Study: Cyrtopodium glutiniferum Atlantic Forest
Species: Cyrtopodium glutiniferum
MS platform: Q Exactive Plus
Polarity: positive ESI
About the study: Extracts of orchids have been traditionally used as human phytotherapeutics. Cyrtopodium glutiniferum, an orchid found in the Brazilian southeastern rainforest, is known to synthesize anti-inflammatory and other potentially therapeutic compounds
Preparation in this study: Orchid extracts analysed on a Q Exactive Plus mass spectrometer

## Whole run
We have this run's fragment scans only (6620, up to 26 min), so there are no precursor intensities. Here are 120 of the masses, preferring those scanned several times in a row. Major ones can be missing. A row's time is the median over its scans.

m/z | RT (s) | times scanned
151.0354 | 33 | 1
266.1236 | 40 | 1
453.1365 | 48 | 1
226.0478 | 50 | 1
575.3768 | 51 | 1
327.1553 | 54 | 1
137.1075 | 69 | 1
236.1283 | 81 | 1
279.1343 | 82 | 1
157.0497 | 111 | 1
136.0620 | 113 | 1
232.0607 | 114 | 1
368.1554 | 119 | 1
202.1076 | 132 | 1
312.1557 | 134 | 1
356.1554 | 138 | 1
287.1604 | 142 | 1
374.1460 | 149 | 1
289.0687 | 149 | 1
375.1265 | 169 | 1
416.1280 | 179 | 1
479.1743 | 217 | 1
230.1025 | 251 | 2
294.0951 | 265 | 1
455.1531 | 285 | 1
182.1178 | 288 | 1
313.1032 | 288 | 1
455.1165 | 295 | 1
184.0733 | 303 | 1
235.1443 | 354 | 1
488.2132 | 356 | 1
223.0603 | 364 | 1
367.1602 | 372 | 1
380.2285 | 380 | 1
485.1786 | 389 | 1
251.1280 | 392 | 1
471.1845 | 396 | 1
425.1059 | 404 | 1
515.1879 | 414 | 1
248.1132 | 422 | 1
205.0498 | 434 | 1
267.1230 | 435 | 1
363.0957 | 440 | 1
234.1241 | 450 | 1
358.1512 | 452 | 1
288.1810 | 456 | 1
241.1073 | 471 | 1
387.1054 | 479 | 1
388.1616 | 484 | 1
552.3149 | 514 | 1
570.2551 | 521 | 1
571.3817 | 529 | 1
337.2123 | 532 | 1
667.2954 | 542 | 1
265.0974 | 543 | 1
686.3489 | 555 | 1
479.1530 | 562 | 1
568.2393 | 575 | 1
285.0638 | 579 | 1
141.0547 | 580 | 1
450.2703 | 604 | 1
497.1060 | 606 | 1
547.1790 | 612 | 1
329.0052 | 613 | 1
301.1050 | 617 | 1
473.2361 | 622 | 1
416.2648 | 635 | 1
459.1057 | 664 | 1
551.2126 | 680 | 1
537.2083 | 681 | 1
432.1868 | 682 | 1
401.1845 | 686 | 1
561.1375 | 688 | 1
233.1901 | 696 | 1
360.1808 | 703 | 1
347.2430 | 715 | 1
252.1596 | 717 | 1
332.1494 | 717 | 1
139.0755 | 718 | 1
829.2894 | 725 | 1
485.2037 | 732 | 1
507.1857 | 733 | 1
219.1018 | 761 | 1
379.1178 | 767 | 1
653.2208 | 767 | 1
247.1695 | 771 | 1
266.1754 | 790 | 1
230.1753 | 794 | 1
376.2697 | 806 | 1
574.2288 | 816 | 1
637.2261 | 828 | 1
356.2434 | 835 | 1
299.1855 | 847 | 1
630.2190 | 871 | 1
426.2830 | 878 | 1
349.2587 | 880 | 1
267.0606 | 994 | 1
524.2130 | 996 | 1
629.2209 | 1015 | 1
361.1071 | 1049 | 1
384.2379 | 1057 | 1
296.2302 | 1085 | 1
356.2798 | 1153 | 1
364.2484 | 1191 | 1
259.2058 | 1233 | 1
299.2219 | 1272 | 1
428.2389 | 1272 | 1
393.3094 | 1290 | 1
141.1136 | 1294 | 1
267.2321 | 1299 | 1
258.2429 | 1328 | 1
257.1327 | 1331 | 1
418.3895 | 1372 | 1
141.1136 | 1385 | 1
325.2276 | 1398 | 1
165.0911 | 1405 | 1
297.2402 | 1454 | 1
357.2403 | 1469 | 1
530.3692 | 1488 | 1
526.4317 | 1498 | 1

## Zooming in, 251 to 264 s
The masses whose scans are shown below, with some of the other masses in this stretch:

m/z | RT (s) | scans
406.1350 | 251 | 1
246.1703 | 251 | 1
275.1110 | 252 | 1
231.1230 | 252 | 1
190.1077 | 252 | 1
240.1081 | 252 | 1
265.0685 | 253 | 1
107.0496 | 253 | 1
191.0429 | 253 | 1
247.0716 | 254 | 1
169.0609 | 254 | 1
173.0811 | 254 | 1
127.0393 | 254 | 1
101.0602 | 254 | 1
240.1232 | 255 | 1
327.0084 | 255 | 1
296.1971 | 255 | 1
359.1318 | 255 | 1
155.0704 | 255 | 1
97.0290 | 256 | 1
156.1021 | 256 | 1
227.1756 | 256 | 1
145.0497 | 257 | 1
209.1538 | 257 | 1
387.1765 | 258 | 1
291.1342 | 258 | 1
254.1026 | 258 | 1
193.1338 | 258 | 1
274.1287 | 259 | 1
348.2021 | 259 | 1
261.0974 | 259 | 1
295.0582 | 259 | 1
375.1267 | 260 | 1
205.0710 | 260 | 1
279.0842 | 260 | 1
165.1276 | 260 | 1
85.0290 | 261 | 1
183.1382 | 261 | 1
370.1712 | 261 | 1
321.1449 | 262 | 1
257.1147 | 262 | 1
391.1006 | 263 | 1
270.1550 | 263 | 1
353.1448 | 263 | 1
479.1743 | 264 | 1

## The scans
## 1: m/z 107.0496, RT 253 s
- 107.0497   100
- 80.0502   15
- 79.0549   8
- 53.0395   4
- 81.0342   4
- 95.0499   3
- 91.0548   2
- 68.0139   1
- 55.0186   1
Composition C7H7O+; not identified further. (p = 0.98).
Assigned peaks:
  m/z 53.0395 C4H5+ loss of C3H2O
  m/z 79.0549 C6H7+ loss of CO
  m/z 81.0342 C5H5O+ loss of C2H2
  m/z 107.0497 C7H7O+ precursor

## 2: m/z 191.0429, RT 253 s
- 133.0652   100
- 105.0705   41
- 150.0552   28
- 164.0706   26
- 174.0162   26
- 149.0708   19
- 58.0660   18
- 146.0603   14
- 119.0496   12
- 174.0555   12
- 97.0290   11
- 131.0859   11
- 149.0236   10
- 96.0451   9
Composition C7H8N2NaO3+; not identified further. This ion alone may not settle the call.

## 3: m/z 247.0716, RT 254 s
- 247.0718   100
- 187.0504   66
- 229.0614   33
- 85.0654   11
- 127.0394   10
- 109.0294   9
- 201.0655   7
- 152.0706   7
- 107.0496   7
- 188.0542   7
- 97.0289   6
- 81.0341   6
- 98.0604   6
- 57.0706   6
Composition C12H11N2O4+; not identified further. (p = 0.98).
Assigned peaks:
  m/z 81.0341 C5H5O+ loss of C7H6N2O3
  m/z 97.0289 C5H5O2+ loss of C7H6N2O2
  m/z 107.0496 C7H7O+ loss of C5H4N2O3
  m/z 109.0294 C6H5O2+ loss of C6H6N2O2
  m/z 127.0394 C6H7O3+ loss of C6H4N2O
  m/z 187.0504 C10H7N2O2+ loss of C2H4O2
  m/z 229.0614 C12H9N2O3+ loss of H2O
  m/z 247.0718 C12H11N2O4+ precursor

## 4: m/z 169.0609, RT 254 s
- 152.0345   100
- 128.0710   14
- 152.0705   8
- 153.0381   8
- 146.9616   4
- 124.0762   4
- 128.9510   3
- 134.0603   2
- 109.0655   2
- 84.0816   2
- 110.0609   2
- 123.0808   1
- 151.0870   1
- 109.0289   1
Composition C7H9N2O3+; not identified further. (p = 0.97).
Assigned peaks:
  m/z 152.0345 C7H6NO3+ loss of NH3

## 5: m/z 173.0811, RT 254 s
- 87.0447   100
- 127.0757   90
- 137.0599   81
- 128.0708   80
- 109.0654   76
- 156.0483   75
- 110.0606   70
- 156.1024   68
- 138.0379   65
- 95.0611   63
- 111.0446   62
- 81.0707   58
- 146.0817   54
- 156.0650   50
The ion at 87.0447 would be the monomer if this is a proton-bound dimer. Losses from the precursor: 2 H2O to 137.0599, CH2O2 to 127.0757, CH2O2 + H2O to 109.0654. Low-mass fragments fit 128.0708 C6H10NO2+, 127.0757 C7H11O2+, 111.0446 C6H7O2+, 110.0606 C6H8NO+, 109.0654 C7H9O+, 95.0611 C5H7N2+, 87.0447 C4H7O2+. Formula: undetermined. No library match.

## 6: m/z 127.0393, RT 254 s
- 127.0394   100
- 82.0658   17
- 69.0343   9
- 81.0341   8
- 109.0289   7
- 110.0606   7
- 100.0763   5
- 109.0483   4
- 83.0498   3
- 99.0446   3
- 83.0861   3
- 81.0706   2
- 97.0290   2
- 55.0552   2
Composition C6H7O3+; not identified further.

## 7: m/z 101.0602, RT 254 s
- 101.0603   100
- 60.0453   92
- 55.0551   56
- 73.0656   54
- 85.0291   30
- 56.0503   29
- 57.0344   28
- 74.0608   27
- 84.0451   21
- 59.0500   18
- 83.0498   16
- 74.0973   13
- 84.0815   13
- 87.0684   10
Losses from the precursor: H2O to 83.0498, CO to 73.0656, C2H2O to 59.0500, CH2O2 to 55.0551. Low-mass fragments fit 85.0291 C4H5O2+, 83.0498 C5H7O+, 73.0656 C4H9O+. Formula: undetermined. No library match.

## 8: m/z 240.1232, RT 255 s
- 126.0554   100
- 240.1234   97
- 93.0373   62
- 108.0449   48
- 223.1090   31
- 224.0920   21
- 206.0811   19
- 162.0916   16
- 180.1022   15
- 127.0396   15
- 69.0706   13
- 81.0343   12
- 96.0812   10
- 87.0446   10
Tentative composition C12H18NO4+. (p = 0.85).
Assigned peaks:
  m/z 69.0706 C5H9+ loss of C7H9NO4
  m/z 81.0343 C5H5O+ loss of C7H13NO3
  m/z 87.0446 C4H7O2+ loss of C8H11NO2
  m/z 96.0812 C6H10N+ loss of C6H8O4
  m/z 108.0449 C6H6NO+ loss of C6H12O3
  m/z 126.0554 C6H8NO2+ loss of C6H10O2
  m/z 127.0396 C6H7O3+ loss of C6H11NO
  m/z 162.0916 C10H12NO+ loss of C2H6O3
  m/z 180.1022 C10H14NO2+ loss of C2H4O2
  m/z 206.0811 C11H12NO3+
  m/z 224.0920 C11H14NO4+ loss of CH4
  m/z 240.1234 C12H18NO4+ precursor

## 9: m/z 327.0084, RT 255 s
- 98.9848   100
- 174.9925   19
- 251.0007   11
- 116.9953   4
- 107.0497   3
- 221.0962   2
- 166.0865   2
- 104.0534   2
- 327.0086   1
Tentative composition C9H19Cl3O4P+.

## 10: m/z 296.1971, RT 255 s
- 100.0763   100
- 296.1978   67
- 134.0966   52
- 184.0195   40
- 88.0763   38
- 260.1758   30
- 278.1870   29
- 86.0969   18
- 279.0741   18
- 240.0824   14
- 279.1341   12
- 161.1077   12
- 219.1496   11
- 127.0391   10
Composition C15H26N3O3+; not identified further. (p = 0.97).
Assigned peaks:
  m/z 86.0969 C5H12N+
  m/z 88.0763 C4H10NO+
  m/z 100.0763 C5H10NO+ loss of C10H16N2O2
  m/z 127.0391 C6H7O3+ loss of C9H19N3
  m/z 134.0966 C9H12N+ loss of C6H14N2O3
  m/z 161.1077 C10H13N2+ loss of C5H13NO3
  m/z 219.1496 C13H19N2O+ loss of C2H7NO2
  m/z 278.1870 C15H24N3O2+ loss of H2O
  m/z 296.1978 C15H26N3O3+ precursor

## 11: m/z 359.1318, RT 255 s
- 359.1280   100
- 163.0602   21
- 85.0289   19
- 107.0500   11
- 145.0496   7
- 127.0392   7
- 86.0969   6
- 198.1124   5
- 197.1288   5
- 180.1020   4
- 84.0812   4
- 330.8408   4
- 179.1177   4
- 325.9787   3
Low-mass fragments fit 127.0392 C6H7O3+, 107.0500 C7H7O+, 86.0969 C5H12N+, 85.0289 C4H5O2+, 84.0812 C5H10N+. Formula: undetermined. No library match.

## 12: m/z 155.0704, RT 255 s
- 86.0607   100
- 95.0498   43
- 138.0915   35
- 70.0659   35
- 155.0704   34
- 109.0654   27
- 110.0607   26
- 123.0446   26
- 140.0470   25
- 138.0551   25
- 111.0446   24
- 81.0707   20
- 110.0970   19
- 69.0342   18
Losses from the precursor: CH4O to 123.0446, CH2O2 to 109.0654, C2H4O2 to 95.0498, C2H2O3 to 81.0707. Low-mass fragments fit 123.0446 C7H7O2+, 111.0446 C6H7O2+, 110.0607 C6H8NO+, 109.0654 C7H9O+, 95.0498 C6H7O+, 86.0607 C4H8NO+, 81.0707 C6H9+, 69.0342 C4H5O+. Formula: undetermined. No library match.

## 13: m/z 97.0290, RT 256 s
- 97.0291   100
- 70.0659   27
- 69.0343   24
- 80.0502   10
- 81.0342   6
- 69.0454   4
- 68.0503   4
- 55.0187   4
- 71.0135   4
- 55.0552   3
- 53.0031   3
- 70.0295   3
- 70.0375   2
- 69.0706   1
Losses from the precursor: CO to 69.0343, C2H2O to 55.0187. Low-mass fragments fit 81.0342 C5H5O+, 71.0135 C3H3O2+. Formula: undetermined. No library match.

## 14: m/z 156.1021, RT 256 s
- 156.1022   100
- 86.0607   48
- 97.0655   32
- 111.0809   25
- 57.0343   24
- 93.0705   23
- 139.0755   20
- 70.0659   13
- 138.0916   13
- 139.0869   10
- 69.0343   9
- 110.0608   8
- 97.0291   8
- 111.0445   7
Composition C8H14NO2+; not identified further. (p = 0.99).
Assigned peaks:
  m/z 57.0343 C3H5O+ loss of C5H9NO
  m/z 69.0343 C4H5O+ loss of C4H9NO
  m/z 70.0659 C4H8N+ loss of C4H6O2
  m/z 86.0607 C4H8NO+ loss of C4H6O
  m/z 93.0705 C7H9+ loss of CH5NO2
  m/z 97.0291 C5H5O2+ loss of C3H9N
  m/z 97.0655 C6H9O+ loss of C2H5NO
  m/z 110.0608 C6H8NO+ loss of C2H6O
  m/z 111.0445 C6H7O2+ loss of C2H7N
  m/z 111.0809 C7H11O+ loss of CH3NO
  m/z 138.0916 C8H12NO+ loss of H2O
  m/z 139.0755 C8H11O2+ loss of NH3
  m/z 156.1022 C8H14NO2+ precursor

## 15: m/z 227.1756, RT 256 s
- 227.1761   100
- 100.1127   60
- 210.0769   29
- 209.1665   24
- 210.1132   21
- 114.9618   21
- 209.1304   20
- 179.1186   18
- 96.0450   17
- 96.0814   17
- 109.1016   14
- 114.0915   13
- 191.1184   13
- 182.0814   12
Composition C12H23N2O2+; not identified further. (p = 0.95).
Assigned peaks:
  m/z 96.0450 C5H6NO+ loss of C7H17NO
  m/z 96.0814 C6H10N+ loss of C6H13NO2
  m/z 100.1127 C6H14N+ loss of C6H9NO2
  m/z 109.1016 C8H13+ loss of C4H10N2O2
  m/z 114.0915 C6H12NO+ loss of C6H11NO
  m/z 179.1186 C10H15N2O+
  m/z 209.1665 C12H21N2O+ loss of H2O
  m/z 227.1761 C12H23N2O2+ precursor

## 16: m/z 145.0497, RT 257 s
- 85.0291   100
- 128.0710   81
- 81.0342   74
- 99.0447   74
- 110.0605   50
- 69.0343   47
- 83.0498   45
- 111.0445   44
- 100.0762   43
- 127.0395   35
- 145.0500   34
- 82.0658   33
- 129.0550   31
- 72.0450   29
Composition C6H9O4+; not identified further. (p = 1.00).
Assigned peaks:
  m/z 69.0343 C4H5O+ loss of C2H4O3
  m/z 81.0342 C5H5O+ loss of CH2O2 + H2O
  m/z 83.0498 C5H7O+ loss of CH2O3
  m/z 85.0291 C4H5O2+ loss of C2H4O2
  m/z 99.0447 C5H7O2+ loss of CH2O2
  m/z 127.0395 C6H7O3+ loss of H2O
  m/z 145.0500 C6H9O4+ precursor

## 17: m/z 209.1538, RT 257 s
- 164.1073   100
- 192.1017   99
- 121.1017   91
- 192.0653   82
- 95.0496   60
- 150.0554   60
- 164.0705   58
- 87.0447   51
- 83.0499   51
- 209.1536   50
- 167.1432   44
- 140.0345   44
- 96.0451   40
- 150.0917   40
Ion C13H21O2+, likely [M+H]+ of C13H20O2; structure open. (p = 0.90).
Assigned peaks:
  m/z 83.0499 C5H7O+ loss of C8H14O
  m/z 87.0447 C4H7O2+ loss of C9H14
  m/z 95.0496 C6H7O+ loss of C7H14O
  m/z 121.1017 C9H13+ loss of C4H8O2
  m/z 167.1432 C11H19O+ loss of C2H2O
  m/z 209.1536 C13H21O2+ precursor

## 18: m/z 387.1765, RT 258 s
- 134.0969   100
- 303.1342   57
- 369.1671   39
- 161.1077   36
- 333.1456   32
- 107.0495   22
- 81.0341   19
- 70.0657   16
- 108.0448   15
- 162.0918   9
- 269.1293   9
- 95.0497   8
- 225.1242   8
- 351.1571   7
Losses from the precursor: H2O to 369.1671, 3 H2O to 333.1456. Low-mass fragments fit 162.0918 C10H12NO+, 161.1077 C10H13N2+, 134.0969 C9H12N+, 108.0448 C6H6NO+, 107.0495 C7H7O+, 95.0497 C6H7O+, 81.0341 C5H5O+, 70.0657 C4H8N+. Formula: undetermined. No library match.

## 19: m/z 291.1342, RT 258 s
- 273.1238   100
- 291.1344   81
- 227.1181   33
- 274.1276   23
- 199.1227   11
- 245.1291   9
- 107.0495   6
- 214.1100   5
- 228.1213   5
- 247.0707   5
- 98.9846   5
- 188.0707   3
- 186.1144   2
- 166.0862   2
Ion C15H19N2O4+, likely [M+H]+ of C15H18N2O4; structure open. (p = 0.92).
Assigned peaks:
  m/z 107.0495 C7H7O+ loss of C8H12N2O3
  m/z 227.1181 C14H15N2O+ loss of CH2O2 + H2O
  m/z 245.1291 C14H17N2O2+ loss of CH2O2
  m/z 273.1238 C15H17N2O3+ loss of H2O
  m/z 291.1344 C15H19N2O4+ precursor

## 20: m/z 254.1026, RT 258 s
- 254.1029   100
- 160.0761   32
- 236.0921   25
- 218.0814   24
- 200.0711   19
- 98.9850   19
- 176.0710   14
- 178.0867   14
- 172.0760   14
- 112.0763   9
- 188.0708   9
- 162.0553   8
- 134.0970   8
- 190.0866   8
Composition C12H16NO5+; not identified further. (p = 1.00).
Assigned peaks:
  m/z 112.0763 C6H10NO+ loss of C6H6O4
  m/z 134.0970 C9H12N+ loss of C3H4O5
  m/z 160.0761 C10H10NO+ loss of C2H6O4
  m/z 162.0553 C9H8NO2+ loss of C3H8O3
  m/z 172.0760 C11H10NO+
  m/z 176.0710 C10H10NO2+ loss of C2H6O3
  m/z 178.0867 C10H12NO2+ loss of C2H4O3
  m/z 188.0708 C11H10NO2+
  m/z 190.0866 C11H12NO2+ loss of CH2O2 + H2O
  m/z 200.0711 C12H10NO2+ loss of 3 H2O
  m/z 218.0814 C12H12NO3+ loss of 2 H2O
  m/z 236.0921 C12H14NO4+ loss of H2O
  m/z 254.1029 C12H16NO5+ precursor

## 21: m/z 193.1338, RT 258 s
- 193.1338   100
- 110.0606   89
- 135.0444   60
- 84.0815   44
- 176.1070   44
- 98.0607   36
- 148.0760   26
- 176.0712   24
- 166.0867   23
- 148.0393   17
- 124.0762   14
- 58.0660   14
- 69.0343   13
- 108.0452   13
Ion C11H17N2O+, likely [M+H]+ of C11H16N2O; structure open. (p = 0.87). Likely class: Pyridines and derivatives.
Candidates for C11H16N2O [M+H]+, with the chance of each:
  0.10 Pozanicline, Cc1ncccc1OCC1CCCN1
  0.90 not listed
Assigned peaks:
  m/z 58.0660 C3H8N+ loss of C8H9NO
  m/z 69.0343 C4H5O+ loss of C7H12N2
  m/z 84.0815 C5H10N+ loss of C6H7NO
  m/z 98.0607 C5H8NO+ loss of C6H9N
  m/z 108.0452 C6H6NO+ loss of C5H11N
  m/z 110.0606 C6H8NO+ loss of C5H9N
  m/z 124.0762 C7H10NO+ loss of C4H7N
  m/z 148.0760 C9H10NO+ loss of C2H7N
  m/z 176.1070 C11H14NO+ loss of NH3
  m/z 193.1338 C11H17N2O+ precursor

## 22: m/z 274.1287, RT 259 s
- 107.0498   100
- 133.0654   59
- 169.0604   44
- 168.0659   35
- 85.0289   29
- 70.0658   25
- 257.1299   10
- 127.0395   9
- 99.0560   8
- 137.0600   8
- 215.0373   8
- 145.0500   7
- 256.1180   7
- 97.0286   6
Composition C12H20NO6+; not identified further. (p = 1.00).
Assigned peaks:
  m/z 85.0289 C4H5O2+ loss of C8H15NO4
  m/z 97.0286 C5H5O2+ loss of C7H15NO4
  m/z 107.0498 C7H7O+ loss of C5H13NO5
  m/z 127.0395 C6H7O3+ loss of C6H13NO3
  m/z 133.0654 C9H9O+
  m/z 137.0600 C8H9O2+ loss of C4H11NO4
  m/z 145.0500 C6H9O4+ loss of C6H11NO2
  m/z 168.0659 C8H10NO3+ loss of C4H10O3

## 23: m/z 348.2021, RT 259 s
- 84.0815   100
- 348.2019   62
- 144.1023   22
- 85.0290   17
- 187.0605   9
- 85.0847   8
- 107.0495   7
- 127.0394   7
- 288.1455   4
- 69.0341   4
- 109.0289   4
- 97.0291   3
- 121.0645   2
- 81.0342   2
Formula candidates: C16H30NO7+, score 0.83. Under C16H30NO7+: peaks explained: 288.1455 C13H22NO6+, 187.0605 C8H11O5+, 127.0394 C6H7O3+, 107.0495 C7H7O+, 85.0290 C4H5O2+. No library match.

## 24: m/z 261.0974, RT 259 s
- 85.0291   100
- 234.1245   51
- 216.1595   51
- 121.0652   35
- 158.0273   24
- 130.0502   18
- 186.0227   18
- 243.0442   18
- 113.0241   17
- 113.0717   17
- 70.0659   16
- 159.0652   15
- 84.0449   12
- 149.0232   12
Low-mass fragments fit 130.0502 C5H8NO3+, 121.0652 C8H9O+, 113.0717 C5H9N2O+, 113.0241 C5H5O3+, 85.0291 C4H5O2+, 84.0449 C4H6NO+, 70.0659 C4H8N+. Formula: undetermined. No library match.

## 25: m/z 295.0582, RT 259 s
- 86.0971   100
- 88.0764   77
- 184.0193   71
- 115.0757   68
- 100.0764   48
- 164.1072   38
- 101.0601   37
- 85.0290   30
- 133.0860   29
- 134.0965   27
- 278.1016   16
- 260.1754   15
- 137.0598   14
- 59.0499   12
Low-mass fragments fit 134.0965 C9H12N+, 115.0757 C6H11O2+, 101.0601 C5H9O2+, 100.0764 C5H10NO+, 88.0764 C4H10NO+, 86.0971 C5H12N+, 85.0290 C4H5O2+. Formula: undetermined. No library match.

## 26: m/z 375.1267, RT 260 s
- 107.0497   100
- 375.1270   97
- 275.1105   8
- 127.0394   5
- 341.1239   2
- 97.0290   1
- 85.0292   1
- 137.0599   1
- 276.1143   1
Ion C14H24NaO10+, likely [M+Na]+ of C14H24O10; structure open. This ion alone may not settle the call. (p = 0.92).
Assigned peaks:
  m/z 107.0497 C7H7O+
  m/z 127.0394 C6H7O3+
  m/z 275.1105 C10H20NaO7+ loss of C4H4O3
  m/z 375.1270 C14H24NaO10+ precursor

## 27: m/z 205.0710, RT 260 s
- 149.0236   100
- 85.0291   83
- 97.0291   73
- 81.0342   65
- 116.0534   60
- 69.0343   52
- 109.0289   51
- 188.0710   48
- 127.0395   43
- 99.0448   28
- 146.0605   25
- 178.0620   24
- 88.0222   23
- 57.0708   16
Composition C8H13O6+; not identified further. (p = 0.99).
Assigned peaks:
  m/z 57.0708 C4H9+ loss of C4H4O6
  m/z 69.0343 C4H5O+ loss of C4H8O5
  m/z 81.0342 C5H5O+ loss of C3H8O5
  m/z 85.0291 C4H5O2+ loss of C4H8O4
  m/z 97.0291 C5H5O2+ loss of C3H8O4
  m/z 99.0448 C5H7O2+ loss of C3H6O4
  m/z 109.0289 C6H5O2+
  m/z 127.0395 C6H7O3+ loss of C2H6O3

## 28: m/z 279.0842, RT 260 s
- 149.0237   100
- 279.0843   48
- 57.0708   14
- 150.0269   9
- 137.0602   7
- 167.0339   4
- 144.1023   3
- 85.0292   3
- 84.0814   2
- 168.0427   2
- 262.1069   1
Likely phenylglucoside, OCC1OC(Oc2ccccc2)C(O)C(O)C1O or a close isomer (C12H16O6, [M+Na]+). This ion alone may not settle the call. (p = 0.71).
Assigned peaks:
  m/z 57.0708 C4H9+
  m/z 137.0602 C8H9O2+ loss of C4H7NaO4
  m/z 149.0237 C8H5O3+
  m/z 279.0843 C12H16NaO6+ precursor

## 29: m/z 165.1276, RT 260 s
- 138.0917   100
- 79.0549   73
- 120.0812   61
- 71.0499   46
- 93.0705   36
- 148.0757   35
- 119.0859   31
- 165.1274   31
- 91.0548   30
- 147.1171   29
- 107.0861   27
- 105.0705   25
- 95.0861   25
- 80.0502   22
Losses from the precursor: H2O to 147.1171, C2H6O to 119.0859. Low-mass fragments fit 147.1171 C11H15+, 120.0812 C8H10N+, 119.0859 C9H11+, 107.0861 C8H11+, 105.0705 C8H9+, 95.0861 C7H11+, 93.0705 C7H9+, 91.0548 C7H7+, 79.0549 C6H7+, 71.0499 C4H7O+. Formula: undetermined. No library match.

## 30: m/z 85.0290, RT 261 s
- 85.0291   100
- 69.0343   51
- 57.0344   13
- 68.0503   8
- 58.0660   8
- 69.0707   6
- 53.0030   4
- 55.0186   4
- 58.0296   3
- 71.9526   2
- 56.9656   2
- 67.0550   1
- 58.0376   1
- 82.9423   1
Tentative composition C4H5O2+.

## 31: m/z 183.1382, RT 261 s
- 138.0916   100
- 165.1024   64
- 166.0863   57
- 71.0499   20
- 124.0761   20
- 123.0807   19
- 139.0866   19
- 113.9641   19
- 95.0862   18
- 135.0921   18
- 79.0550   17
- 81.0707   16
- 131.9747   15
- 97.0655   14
Low-mass fragments fit 138.0916 C8H12NO+, 124.0761 C7H10NO+, 123.0807 C8H11O+, 97.0655 C6H9O+, 95.0862 C7H11+, 81.0707 C6H9+, 79.0550 C6H7+, 71.0499 C4H7O+. Formula: undetermined. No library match.

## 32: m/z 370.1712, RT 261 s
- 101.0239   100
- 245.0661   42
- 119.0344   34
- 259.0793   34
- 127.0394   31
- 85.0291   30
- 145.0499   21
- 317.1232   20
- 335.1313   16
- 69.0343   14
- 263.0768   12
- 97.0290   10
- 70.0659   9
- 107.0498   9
Elutes with scan 26, and the two masses fit one molecule, C14H24O10, as [M+Na]+ there and [M+NH4]+ here. The ion is then C14H28NO10+.
Assigned peaks:
  m/z 69.0343 C4H5O+
  m/z 85.0291 C4H5O2+
  m/z 97.0290 C5H5O2+
  m/z 101.0239 C4H5O3+
  m/z 107.0498 C7H7O+
  m/z 119.0344 C4H7O4+
  m/z 127.0394 C6H7O3+
  m/z 145.0499 C6H9O4+

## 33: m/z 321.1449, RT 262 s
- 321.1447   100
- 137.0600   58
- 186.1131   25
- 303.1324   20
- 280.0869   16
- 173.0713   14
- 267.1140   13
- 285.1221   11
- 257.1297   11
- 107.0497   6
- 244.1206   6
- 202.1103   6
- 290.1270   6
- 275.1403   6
Tentative composition C16H21N2O5+. (p = 0.78).
Assigned peaks:
  m/z 107.0497 C7H7O+
  m/z 137.0600 C8H9O2+ loss of C8H12N2O3
  m/z 173.0713 C10H9N2O+ loss of C6H12O4
  m/z 186.1131 C9H16NO3+ loss of C7H5NO2
  m/z 202.1103 C12H14N2O+•
  m/z 257.1297 C15H17N2O2+ loss of CH2O2 + H2O
  m/z 267.1140 C16H15N2O2+ loss of 3 H2O
  m/z 275.1403 C15H19N2O3+ loss of CH2O2
  m/z 290.1270 C15H18N2O4+•
  m/z 321.1447 C16H21N2O5+ precursor

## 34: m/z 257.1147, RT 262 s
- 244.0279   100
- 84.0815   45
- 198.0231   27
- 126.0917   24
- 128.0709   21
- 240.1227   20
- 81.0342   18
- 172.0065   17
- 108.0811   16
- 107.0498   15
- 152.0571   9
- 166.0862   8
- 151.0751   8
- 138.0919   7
Low-mass fragments fit 138.0919 C8H12NO+, 128.0709 C6H10NO2+, 126.0917 C7H12NO+, 108.0811 C7H10N+, 107.0498 C7H7O+, 84.0815 C5H10N+, 81.0342 C5H5O+. Formula: undetermined. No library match.

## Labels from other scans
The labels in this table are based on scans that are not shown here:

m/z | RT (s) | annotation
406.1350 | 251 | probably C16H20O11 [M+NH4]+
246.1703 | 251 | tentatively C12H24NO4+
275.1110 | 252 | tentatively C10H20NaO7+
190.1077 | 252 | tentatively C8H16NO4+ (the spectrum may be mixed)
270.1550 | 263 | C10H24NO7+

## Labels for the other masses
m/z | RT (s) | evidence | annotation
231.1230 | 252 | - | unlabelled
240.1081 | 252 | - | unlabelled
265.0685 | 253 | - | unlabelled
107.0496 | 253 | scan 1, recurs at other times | C7H7O+ (perhaps background, or a peak's tail)
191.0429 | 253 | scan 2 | probably C7H8N2NaO3+
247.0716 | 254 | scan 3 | C12H11N2O4+
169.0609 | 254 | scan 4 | C7H9N2O3+
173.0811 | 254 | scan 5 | unlabelled
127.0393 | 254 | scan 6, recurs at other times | probably C6H7O3+ (perhaps background, or a peak's tail)
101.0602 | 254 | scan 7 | unlabelled
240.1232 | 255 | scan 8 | tentatively C12H18NO4+
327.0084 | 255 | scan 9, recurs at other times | tentatively C9H19Cl3O4P+ (perhaps background, or a peak's tail)
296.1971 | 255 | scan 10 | C15H26N3O3+
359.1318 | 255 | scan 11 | unlabelled
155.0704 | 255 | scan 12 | unlabelled
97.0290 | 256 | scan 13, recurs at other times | unlabelled (perhaps background, or a peak's tail)
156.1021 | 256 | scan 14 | C8H14NO2+
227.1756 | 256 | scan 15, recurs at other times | C12H23N2O2+ (perhaps background, or a peak's tail)
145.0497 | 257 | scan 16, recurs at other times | C6H9O4+ (perhaps background, or a peak's tail)
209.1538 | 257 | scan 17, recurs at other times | probably C13H20O2 [M+H]+ (perhaps background, or a peak's tail)
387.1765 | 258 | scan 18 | unlabelled
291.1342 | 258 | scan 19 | probably C15H18N2O4 [M+H]+
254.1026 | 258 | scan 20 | C12H16NO5+
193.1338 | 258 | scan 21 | probably C11H16N2O [M+H]+
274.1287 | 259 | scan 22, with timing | probably [M+NH4]+ of the molecule that gives 279.0842 (likely phenylglucoside or an isomer)
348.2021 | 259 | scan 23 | unlabelled
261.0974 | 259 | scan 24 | unlabelled
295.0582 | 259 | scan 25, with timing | probably [M+K]+ of the molecule that gives 279.0842 (likely phenylglucoside or an isomer)
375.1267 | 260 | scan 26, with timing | probably [M+Na]+ of the molecule that gives 370.1712 (C14H24O10)
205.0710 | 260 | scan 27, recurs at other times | C8H13O6+ (perhaps background, or a peak's tail)
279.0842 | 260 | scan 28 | likely phenylglucoside or an isomer, C12H16O6 [M+Na]+
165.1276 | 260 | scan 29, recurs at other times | unlabelled (perhaps background, or a peak's tail)
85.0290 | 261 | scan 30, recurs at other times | tentatively C4H5O2+ (perhaps background, or a peak's tail)
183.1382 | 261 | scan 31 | unlabelled
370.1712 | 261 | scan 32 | probably C14H24O10 [M+NH4]+
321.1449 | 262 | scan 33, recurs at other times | tentatively C16H21N2O5+ (perhaps background, or a peak's tail)
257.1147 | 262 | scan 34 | unlabelled
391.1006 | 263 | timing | probably [M+K]+ of the molecule that gives 370.1712 (C14H24O10)
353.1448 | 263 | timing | probably [M+H]+ of the molecule that gives 370.1712 (C14H24O10)
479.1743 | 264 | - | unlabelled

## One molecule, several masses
- At 260 s, 3 masses probably come from one molecule, likely phenylglucoside or an isomer (C12H16O6): 279.0842 [M+Na]+, 274.1287 [M+NH4]+ and 295.0582 [M+K]+.
- At 261 s, 4 masses probably come from one molecule, C14H24O10: 370.1712 [M+NH4]+, 353.1448 [M+H]+, 375.1267 [M+Na]+ and 391.1006 [M+K]+.